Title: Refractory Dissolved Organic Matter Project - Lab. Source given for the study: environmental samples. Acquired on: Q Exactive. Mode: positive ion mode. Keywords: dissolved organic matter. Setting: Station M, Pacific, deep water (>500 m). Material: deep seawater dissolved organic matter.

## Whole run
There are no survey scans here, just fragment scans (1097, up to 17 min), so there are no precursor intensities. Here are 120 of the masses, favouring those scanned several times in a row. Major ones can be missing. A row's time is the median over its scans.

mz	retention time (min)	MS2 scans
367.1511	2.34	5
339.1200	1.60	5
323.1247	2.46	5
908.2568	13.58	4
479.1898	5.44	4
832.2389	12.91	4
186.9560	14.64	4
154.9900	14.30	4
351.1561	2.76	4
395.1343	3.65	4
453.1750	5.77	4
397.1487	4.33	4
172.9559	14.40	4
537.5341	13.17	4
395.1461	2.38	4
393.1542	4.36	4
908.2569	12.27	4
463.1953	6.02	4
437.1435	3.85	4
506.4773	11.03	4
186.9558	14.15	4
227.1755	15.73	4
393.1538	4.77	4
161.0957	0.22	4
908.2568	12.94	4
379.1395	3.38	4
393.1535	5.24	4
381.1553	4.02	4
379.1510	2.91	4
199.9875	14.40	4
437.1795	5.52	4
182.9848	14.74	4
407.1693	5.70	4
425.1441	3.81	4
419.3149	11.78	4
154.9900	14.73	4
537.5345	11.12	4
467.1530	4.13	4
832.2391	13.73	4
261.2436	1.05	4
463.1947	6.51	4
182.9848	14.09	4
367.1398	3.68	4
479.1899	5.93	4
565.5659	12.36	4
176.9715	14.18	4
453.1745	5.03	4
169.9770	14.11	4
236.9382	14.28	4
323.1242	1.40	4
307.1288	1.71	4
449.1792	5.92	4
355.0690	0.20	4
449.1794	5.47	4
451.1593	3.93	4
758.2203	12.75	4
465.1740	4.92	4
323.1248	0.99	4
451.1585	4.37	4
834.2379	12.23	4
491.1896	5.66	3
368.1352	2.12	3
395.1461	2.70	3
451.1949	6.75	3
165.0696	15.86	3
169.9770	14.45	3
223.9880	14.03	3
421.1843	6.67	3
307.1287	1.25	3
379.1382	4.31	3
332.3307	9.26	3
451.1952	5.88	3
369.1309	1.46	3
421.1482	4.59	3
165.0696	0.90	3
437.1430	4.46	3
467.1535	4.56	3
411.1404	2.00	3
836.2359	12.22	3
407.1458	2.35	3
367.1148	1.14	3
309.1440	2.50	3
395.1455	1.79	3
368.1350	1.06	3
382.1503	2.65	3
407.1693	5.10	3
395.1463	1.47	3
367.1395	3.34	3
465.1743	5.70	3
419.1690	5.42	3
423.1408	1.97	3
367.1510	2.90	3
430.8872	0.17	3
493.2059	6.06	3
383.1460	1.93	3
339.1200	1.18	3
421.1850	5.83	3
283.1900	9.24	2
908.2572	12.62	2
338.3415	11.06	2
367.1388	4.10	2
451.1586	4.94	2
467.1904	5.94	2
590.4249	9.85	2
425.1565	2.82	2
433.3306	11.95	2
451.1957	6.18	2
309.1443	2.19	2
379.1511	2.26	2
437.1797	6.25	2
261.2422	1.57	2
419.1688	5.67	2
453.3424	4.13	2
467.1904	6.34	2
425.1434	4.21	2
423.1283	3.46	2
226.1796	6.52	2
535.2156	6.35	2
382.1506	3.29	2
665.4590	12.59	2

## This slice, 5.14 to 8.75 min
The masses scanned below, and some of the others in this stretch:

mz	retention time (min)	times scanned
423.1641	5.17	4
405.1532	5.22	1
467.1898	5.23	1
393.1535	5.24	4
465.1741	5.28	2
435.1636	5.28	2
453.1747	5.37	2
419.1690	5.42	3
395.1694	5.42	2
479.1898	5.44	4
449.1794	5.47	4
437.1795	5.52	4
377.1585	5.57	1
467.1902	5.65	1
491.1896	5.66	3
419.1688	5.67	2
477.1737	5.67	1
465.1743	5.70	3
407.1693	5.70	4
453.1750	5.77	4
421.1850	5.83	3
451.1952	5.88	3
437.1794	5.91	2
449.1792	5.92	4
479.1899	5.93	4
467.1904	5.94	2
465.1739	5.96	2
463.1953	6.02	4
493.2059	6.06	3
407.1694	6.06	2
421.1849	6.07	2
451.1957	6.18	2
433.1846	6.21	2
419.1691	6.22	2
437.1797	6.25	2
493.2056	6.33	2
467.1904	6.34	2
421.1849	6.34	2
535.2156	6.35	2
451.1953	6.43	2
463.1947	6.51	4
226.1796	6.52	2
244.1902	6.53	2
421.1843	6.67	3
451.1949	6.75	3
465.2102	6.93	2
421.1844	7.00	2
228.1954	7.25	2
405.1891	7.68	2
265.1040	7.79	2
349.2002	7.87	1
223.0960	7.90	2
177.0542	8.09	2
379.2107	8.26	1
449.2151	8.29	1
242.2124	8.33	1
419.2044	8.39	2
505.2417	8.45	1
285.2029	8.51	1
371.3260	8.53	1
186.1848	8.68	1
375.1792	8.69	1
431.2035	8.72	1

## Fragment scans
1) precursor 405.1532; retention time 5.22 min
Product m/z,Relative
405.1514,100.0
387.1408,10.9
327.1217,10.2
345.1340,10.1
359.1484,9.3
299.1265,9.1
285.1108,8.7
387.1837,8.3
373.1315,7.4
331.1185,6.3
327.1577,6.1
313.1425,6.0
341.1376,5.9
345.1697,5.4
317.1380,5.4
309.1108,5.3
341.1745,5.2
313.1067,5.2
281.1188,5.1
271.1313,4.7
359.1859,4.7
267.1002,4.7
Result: Ion formula probably C21H25O8+. Estimated probability 0.60.
Peaks: m/z 267.1002 C17H15O3+ | m/z 271.1313 C17H19O3+ | m/z 285.1108 C17H17O4+ | m/z 299.1265 C18H19O4+ | m/z 309.1108 C19H17O4+ | m/z 313.1067 C18H17O5+ (C3H8O3 lost) | m/z 313.1425 C19H21O4+ (C2H4O4 lost) | m/z 317.1380 C18H21O5+ (C3H4O3 lost) | m/z 327.1217 C19H19O5+ (C2H6O3 lost) | m/z 327.1577 C20H23O4+ (CH2O4 lost) | m/z 341.1376 C20H21O5+ (CH2O2 + H2O lost) | m/z 359.1484 C20H23O6+ (CH2O2 lost) | m/z 405.1514 C21H25O8+ (precursor)

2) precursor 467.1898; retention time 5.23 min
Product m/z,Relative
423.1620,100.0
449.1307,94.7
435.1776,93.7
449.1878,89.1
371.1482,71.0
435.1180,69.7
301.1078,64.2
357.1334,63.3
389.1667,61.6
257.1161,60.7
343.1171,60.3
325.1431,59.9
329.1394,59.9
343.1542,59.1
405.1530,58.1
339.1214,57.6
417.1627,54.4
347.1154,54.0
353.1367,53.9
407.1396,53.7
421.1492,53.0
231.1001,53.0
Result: Ion formula probably C23H31O10+.

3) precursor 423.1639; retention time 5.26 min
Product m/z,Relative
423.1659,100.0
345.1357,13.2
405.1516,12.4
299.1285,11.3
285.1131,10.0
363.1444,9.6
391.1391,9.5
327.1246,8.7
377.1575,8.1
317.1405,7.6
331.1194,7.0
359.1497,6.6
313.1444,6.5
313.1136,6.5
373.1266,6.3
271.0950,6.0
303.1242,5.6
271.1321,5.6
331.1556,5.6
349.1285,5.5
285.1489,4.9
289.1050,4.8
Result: Ion formula probably C21H27O9+. This scan alone may not settle the call.

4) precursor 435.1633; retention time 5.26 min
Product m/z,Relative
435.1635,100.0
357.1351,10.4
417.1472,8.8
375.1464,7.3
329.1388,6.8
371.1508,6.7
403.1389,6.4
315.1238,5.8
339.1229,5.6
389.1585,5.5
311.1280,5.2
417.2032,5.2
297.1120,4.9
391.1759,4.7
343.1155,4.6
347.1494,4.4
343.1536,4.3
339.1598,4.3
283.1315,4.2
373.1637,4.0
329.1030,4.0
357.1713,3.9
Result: Ion formula probably C22H27O9+. This scan alone may not settle the call.

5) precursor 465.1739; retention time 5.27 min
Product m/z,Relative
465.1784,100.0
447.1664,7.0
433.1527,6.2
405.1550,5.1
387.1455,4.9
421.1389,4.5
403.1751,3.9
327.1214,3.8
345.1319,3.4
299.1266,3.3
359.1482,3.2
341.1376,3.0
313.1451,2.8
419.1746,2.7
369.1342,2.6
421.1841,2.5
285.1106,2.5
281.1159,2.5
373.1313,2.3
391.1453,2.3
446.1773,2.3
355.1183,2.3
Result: Mass differences fit CO2 to 421.1841, C6H12O6 to 285.1106. No formula scored well. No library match.

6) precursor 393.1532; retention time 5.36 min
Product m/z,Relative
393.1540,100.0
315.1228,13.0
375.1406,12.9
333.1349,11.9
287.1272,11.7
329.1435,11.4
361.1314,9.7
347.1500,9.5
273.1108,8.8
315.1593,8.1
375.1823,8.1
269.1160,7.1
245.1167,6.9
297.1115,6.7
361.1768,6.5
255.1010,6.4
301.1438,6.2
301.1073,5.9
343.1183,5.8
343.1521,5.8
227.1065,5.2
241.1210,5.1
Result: Ion C20H25O8+, likely [M+H]+ of C20H24O8; structure open.

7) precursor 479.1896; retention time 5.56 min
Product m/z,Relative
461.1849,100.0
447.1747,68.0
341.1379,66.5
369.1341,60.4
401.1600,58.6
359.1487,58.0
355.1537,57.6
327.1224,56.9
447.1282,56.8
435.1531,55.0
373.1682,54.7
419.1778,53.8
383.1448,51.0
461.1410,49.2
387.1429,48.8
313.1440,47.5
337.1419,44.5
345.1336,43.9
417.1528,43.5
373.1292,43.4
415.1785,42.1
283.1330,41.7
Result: Ion formula probably C24H31O10+.

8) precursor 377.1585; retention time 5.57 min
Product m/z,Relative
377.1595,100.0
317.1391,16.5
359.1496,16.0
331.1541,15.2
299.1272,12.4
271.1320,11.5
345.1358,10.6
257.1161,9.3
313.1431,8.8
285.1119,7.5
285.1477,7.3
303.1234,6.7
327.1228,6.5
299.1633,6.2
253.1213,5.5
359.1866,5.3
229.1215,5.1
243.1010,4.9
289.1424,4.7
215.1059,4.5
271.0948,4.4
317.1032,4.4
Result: Ion C20H25O7+, likely [M+H]+ of C20H24O7; structure open. Estimated probability 0.80.
Peaks: m/z 215.1059 C14H15O2+ | m/z 229.1215 C15H17O2+ | m/z 243.1010 C15H15O3+ | m/z 253.1213 C17H17O2+ | m/z 257.1161 C16H17O3+ | m/z 271.0948 C16H15O4+ | m/z 271.1320 C17H19O3+ | m/z 285.1119 C17H17O4+ (C3H8O3 lost) | m/z 285.1477 C18H21O3+ (C2H4O4 lost) | m/z 289.1424 C17H21O4+ (C3H4O3 lost) | m/z 299.1272 C18H19O4+ (C2H6O3 lost) | m/z 299.1633 C19H23O3+ (CH2O4 lost) | m/z 313.1431 C19H21O4+ (CH2O2 + H2O lost) | m/z 327.1228 C19H19O5+ | m/z 377.1595 C20H25O7+ (precursor)

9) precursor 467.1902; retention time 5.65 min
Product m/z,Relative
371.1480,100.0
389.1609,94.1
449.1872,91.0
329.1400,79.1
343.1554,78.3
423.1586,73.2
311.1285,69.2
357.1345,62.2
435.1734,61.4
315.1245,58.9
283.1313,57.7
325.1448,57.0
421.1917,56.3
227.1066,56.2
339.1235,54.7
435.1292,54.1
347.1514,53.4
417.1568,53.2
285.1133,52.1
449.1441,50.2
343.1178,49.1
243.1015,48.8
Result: Ion formula probably C23H31O10+. This scan alone may not settle the call.

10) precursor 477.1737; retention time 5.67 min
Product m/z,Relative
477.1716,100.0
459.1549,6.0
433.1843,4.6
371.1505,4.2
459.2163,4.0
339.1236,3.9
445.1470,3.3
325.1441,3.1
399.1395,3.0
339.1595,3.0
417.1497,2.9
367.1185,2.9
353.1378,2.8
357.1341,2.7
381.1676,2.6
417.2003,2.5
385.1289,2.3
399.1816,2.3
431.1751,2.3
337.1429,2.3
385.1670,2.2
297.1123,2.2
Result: Ion formula probably C24H29O10+. Another ion of the same compound would help confirm this.

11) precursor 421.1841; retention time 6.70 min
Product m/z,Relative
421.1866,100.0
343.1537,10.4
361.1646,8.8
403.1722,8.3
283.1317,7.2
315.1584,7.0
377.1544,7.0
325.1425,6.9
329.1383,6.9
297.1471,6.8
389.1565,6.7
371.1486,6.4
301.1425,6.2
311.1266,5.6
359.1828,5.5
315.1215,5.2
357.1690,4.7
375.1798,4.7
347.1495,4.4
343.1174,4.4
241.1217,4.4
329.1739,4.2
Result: Ion C22H29O8+, likely [M+H]+ of C22H28O8; structure open. Estimated probability 0.90.
Peaks: m/z 241.1217 C16H17O2+ | m/z 283.1317 C18H19O3+ | m/z 297.1471 C19H21O3+ | m/z 301.1425 C18H21O4+ | m/z 311.1266 C19H19O4+ | m/z 315.1215 C18H19O5+ | m/z 315.1584 C19H23O4+ | m/z 325.1425 C20H21O4+ | m/z 329.1383 C19H21O5+ (C3H8O3 lost) | m/z 329.1739 C20H25O4+ (C2H4O4 lost) | m/z 343.1174 C19H19O6+ | m/z 343.1537 C20H23O5+ (C2H6O3 lost) | m/z 357.1690 C21H25O5+ (CH2O2 + H2O lost) | m/z 359.1828 C21H27O5+ (CH2O3 lost) | m/z 361.1646 C20H25O6+ (C2H4O2 lost) | m/z 371.1486 C21H23O6+ | m/z 375.1798 C21H27O6+ (CH2O2 lost) | m/z 403.1722 C22H27O7+ (H2O lost) | m/z 421.1866 C22H29O8+ (precursor)

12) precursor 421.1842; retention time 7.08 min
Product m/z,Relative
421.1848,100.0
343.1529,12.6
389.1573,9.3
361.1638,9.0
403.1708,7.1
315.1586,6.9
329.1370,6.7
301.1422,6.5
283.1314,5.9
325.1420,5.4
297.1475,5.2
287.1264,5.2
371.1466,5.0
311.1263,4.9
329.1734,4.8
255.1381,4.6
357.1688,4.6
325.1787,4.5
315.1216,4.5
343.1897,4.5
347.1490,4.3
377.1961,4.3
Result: Ion C22H29O8+, likely [M+H]+ of C22H28O8; structure open. Estimated probability 0.82.
Peaks: m/z 283.1314 C18H19O3+ | m/z 287.1264 C17H19O4+ | m/z 297.1475 C19H21O3+ | m/z 301.1422 C18H21O4+ | m/z 311.1263 C19H19O4+ | m/z 315.1216 C18H19O5+ | m/z 315.1586 C19H23O4+ | m/z 325.1420 C20H21O4+ | m/z 325.1787 C21H25O3+ (CH4O5 lost) | m/z 329.1370 C19H21O5+ (C3H8O3 lost) | m/z 329.1734 C20H25O4+ (C2H4O4 lost) | m/z 343.1529 C20H23O5+ (C2H6O3 lost) | m/z 343.1897 C21H27O4+ (CH2O4 lost) | m/z 347.1490 C19H23O6+ (C3H6O2 lost) | m/z 357.1688 C21H25O5+ (CH2O2 + H2O lost) | m/z 361.1638 C20H25O6+ (C2H4O2 lost) | m/z 371.1466 C21H23O6+ | m/z 389.1573 C21H25O7+ (CH4O lost) | m/z 421.1848 C22H29O8+ (precursor)

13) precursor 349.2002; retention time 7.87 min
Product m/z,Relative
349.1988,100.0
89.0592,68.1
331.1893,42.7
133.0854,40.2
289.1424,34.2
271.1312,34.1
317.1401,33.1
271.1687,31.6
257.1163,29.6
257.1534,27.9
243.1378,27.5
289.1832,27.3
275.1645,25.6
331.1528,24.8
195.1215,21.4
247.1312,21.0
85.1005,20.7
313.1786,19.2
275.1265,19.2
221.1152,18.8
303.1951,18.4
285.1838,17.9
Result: Ion C20H29O5+, likely [M+H]+ of C20H28O5; structure open. Estimated probability 0.95.
Peaks: m/z 85.1005 C6H13+ | m/z 195.1215 C8H19O5+ | m/z 243.1378 C16H19O2+ | m/z 247.1312 C15H19O3+ | m/z 257.1534 C17H21O2+ (C3H8O3 lost) | m/z 271.1312 C17H19O3+ | m/z 271.1687 C18H23O2+ (C2H6O3 lost) | m/z 275.1265 C16H19O4+ (C4H10O lost) | m/z 285.1838 C19H25O2+ (CH2O2 + H2O lost) | m/z 289.1424 C17H21O4+ (C3H8O lost) | m/z 303.1951 C19H27O3+ (CH2O2 lost) | m/z 313.1786 C20H25O3+ (2 H2O lost) | m/z 331.1893 C20H27O4+ (H2O lost) | m/z 349.1988 C20H29O5+ (precursor)

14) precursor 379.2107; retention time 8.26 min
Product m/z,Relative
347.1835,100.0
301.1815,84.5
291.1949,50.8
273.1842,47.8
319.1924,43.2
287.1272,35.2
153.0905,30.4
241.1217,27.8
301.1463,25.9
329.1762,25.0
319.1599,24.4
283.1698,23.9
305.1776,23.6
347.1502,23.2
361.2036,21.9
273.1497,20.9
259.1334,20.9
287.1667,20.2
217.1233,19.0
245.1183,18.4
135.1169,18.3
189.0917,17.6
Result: Ion formula probably C21H31O6+. This scan alone may not settle the call.

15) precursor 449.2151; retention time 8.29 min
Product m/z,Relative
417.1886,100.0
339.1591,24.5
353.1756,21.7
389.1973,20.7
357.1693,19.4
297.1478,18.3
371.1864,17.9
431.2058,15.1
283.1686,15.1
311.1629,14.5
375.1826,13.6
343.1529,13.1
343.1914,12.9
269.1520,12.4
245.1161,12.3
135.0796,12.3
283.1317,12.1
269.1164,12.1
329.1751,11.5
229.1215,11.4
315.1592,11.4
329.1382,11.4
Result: Mass differences fit CH4O to 417.1886, C6H12O6 to 269.1520. Fragments with one fitting formula: 135.0796 C9H11O+. No formula scored well. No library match.

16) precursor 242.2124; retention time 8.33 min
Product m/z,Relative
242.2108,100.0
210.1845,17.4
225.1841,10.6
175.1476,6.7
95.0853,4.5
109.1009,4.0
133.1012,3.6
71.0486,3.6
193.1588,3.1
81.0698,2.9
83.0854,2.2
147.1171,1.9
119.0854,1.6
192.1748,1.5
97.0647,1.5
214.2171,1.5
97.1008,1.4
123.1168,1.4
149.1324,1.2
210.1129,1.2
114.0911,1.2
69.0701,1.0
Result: [M+H]+ of C14H27NO2; a weak lead is methyl (Z)-13-aminotridec-8-enoate, COC(=O)CCCCCCC=CCCCCN or something close to it. Estimated probability 0.52.
Peaks: m/z 69.0701 C5H9+ | m/z 71.0486 C4H7O+ | m/z 81.0698 C6H9+ | m/z 83.0854 C6H11+ | m/z 95.0853 C7H11+ | m/z 97.0647 C6H9O+ | m/z 97.1008 C7H13+ | m/z 109.1009 C8H13+ | m/z 114.0911 C6H12NO+ | m/z 119.0854 C9H11+ | m/z 123.1168 C9H15+ | m/z 133.1012 C10H13+ | m/z 147.1171 C11H15+ | m/z 149.1324 C11H17+ | m/z 175.1476 C13H19+ | m/z 192.1748 C13H22N+ | m/z 193.1588 C13H21O+ | m/z 210.1845 C13H24NO+ (CH4O lost) | m/z 225.1841 C14H25O2+ (NH3 lost) | m/z 242.2108 C14H28NO2+ (precursor)

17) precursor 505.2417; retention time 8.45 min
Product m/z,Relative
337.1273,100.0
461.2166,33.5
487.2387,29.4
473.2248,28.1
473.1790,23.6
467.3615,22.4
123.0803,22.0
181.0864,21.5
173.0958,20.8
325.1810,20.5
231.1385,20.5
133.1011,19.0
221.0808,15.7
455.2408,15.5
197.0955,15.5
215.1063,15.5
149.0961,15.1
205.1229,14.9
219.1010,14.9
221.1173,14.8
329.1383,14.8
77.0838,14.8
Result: Ion formula probably C27H37O9+. This scan alone may not settle the call. Estimated probability 0.89.
Peaks: m/z 123.0803 C8H11O+ | m/z 133.1011 C10H13+ | m/z 149.0961 C10H13O+ | m/z 173.0958 C12H13O+ | m/z 197.0955 C14H13O+ | m/z 215.1063 C14H15O2+ | m/z 219.1010 C13H15O3+ | m/z 221.0808 C12H13O4+ | m/z 221.1173 C13H17O3+ | m/z 329.1383 C19H21O5+ | m/z 337.1273 C17H21O7+ | m/z 461.2166 C25H33O8+ (C2H4O lost)

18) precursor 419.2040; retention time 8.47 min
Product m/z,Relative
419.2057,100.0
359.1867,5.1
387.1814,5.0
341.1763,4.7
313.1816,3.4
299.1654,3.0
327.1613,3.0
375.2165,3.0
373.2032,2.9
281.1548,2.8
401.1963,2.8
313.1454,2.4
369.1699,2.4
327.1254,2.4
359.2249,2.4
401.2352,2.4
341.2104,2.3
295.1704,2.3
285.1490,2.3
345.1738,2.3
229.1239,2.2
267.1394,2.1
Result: Ion formula probably C23H31O7+. This scan alone may not settle the call.

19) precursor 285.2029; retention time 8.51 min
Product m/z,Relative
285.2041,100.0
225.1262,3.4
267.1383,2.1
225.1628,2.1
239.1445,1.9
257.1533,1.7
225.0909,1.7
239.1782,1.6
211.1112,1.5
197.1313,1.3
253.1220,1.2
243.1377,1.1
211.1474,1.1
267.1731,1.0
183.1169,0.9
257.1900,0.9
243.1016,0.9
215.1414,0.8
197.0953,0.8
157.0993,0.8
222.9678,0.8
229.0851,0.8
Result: The ion is C14H30NaO4+. Another ion of the same compound would help confirm this.

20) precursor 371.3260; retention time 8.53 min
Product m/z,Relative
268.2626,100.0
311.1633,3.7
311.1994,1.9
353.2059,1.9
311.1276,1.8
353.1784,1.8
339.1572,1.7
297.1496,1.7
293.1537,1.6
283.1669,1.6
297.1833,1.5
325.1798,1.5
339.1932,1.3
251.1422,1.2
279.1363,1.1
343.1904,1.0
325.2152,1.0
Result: The ion is C21H43N2O3+. Estimated probability 0.99.
Peaks: m/z 268.2626 C17H34NO+

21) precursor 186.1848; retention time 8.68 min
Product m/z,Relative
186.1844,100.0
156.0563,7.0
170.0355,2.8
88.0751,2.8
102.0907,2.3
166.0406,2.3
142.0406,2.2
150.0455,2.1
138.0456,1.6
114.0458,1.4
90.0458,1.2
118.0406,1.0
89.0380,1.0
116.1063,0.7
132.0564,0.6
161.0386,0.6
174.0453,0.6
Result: Ion formula probably C11H24NO+. This spectrum alone may not be enough to confirm it.

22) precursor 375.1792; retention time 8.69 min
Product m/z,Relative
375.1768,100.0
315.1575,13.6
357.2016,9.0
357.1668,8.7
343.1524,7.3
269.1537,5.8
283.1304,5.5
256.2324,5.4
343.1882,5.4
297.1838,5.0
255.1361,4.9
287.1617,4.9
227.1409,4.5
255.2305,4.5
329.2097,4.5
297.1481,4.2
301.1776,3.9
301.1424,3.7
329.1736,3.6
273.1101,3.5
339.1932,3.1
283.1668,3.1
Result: Ion C21H27O6+, likely [M+H]+ of C21H26O6; structure open.

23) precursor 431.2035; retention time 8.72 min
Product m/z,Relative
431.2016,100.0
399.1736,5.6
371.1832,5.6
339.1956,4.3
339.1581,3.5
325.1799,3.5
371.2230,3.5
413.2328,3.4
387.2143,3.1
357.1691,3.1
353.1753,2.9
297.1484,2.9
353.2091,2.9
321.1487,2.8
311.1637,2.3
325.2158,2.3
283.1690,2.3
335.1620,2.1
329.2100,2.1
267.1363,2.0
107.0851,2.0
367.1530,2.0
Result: Ion formula probably C22H32NaO7+. Estimated probability 0.86.
Peaks: m/z 107.0851 C8H11+ | m/z 283.1690 C19H23O2+ | m/z 297.1484 C19H21O3+ | m/z 311.1637 C20H23O3+ | m/z 325.1799 C21H25O3+ | m/z 329.2100 C21H29O3+ | m/z 335.1620 C22H23O3+ | m/z 339.1581 C21H23O4+ | m/z 357.1691 C21H25O5+ | m/z 371.1832 C22H27O5+ | m/z 387.2143 C21H32NaO5+ (CO2 lost) | m/z 431.2016 C22H32NaO7+ (precursor)

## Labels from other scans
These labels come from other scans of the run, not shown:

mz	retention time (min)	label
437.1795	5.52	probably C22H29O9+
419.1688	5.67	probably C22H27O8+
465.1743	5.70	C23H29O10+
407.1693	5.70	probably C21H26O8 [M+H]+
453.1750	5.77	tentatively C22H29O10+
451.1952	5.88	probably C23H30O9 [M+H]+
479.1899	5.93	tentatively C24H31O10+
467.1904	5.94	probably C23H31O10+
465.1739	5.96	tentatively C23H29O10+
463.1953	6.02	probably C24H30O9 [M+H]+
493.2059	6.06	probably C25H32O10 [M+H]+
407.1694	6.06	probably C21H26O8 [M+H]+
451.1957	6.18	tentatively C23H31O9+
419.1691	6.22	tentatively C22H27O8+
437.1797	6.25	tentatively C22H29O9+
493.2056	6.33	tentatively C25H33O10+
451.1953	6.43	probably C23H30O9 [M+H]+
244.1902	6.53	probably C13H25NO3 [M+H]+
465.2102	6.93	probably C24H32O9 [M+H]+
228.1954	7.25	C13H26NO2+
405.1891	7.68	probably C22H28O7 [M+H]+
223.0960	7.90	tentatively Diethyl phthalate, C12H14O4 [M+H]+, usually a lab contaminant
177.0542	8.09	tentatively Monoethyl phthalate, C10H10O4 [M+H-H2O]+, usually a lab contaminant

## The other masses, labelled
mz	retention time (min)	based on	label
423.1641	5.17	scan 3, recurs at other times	tentatively C21H27O9+ (perhaps background, or a peak's tail)
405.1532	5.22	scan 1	tentatively C21H25O8+
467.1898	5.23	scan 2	tentatively C23H31O10+
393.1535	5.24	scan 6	probably C20H24O8 [M+H]+
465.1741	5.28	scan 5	unlabelled
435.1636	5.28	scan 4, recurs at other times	tentatively C22H27O9+ (perhaps background, or a peak's tail)
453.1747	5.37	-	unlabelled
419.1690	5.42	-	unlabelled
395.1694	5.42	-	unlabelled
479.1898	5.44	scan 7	tentatively C24H31O10+
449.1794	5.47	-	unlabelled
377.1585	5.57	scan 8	probably C20H24O7 [M+H]+
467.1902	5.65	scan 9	tentatively C23H31O10+
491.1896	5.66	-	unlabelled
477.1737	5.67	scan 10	tentatively C24H29O10+
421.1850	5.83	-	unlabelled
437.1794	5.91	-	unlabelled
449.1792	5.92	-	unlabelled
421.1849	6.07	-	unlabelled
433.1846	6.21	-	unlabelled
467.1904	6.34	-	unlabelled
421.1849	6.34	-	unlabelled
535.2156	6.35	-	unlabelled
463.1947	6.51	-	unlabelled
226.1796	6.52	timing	probably [M+H-H2O]+ of the molecule that gives 244.1902 (C13H25NO3)
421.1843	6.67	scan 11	probably C22H28O8 [M+H]+
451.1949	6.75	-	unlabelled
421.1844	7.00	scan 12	probably C22H28O8 [M+H]+
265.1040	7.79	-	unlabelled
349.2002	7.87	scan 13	probably C20H28O5 [M+H]+
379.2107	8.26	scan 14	tentatively C21H31O6+
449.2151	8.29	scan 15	unlabelled
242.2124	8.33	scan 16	tentatively methyl (Z)-13-aminotridec-8-enoate or an isomer, C14H27NO2 [M+H]+
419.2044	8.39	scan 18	tentatively C23H31O7+
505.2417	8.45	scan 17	tentatively C27H37O9+
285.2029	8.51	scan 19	probably C14H30NaO4+
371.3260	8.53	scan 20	C21H43N2O3+
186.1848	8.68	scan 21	tentatively C11H24NO+
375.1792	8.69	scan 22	probably C21H26O6 [M+H]+
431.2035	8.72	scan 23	tentatively C22H32NaO7+

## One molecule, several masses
- At 6.53 min, 2 masses probably come from one molecule, C13H25NO3: 244.1902 [M+H]+ and 226.1796 [M+H-H2O]+.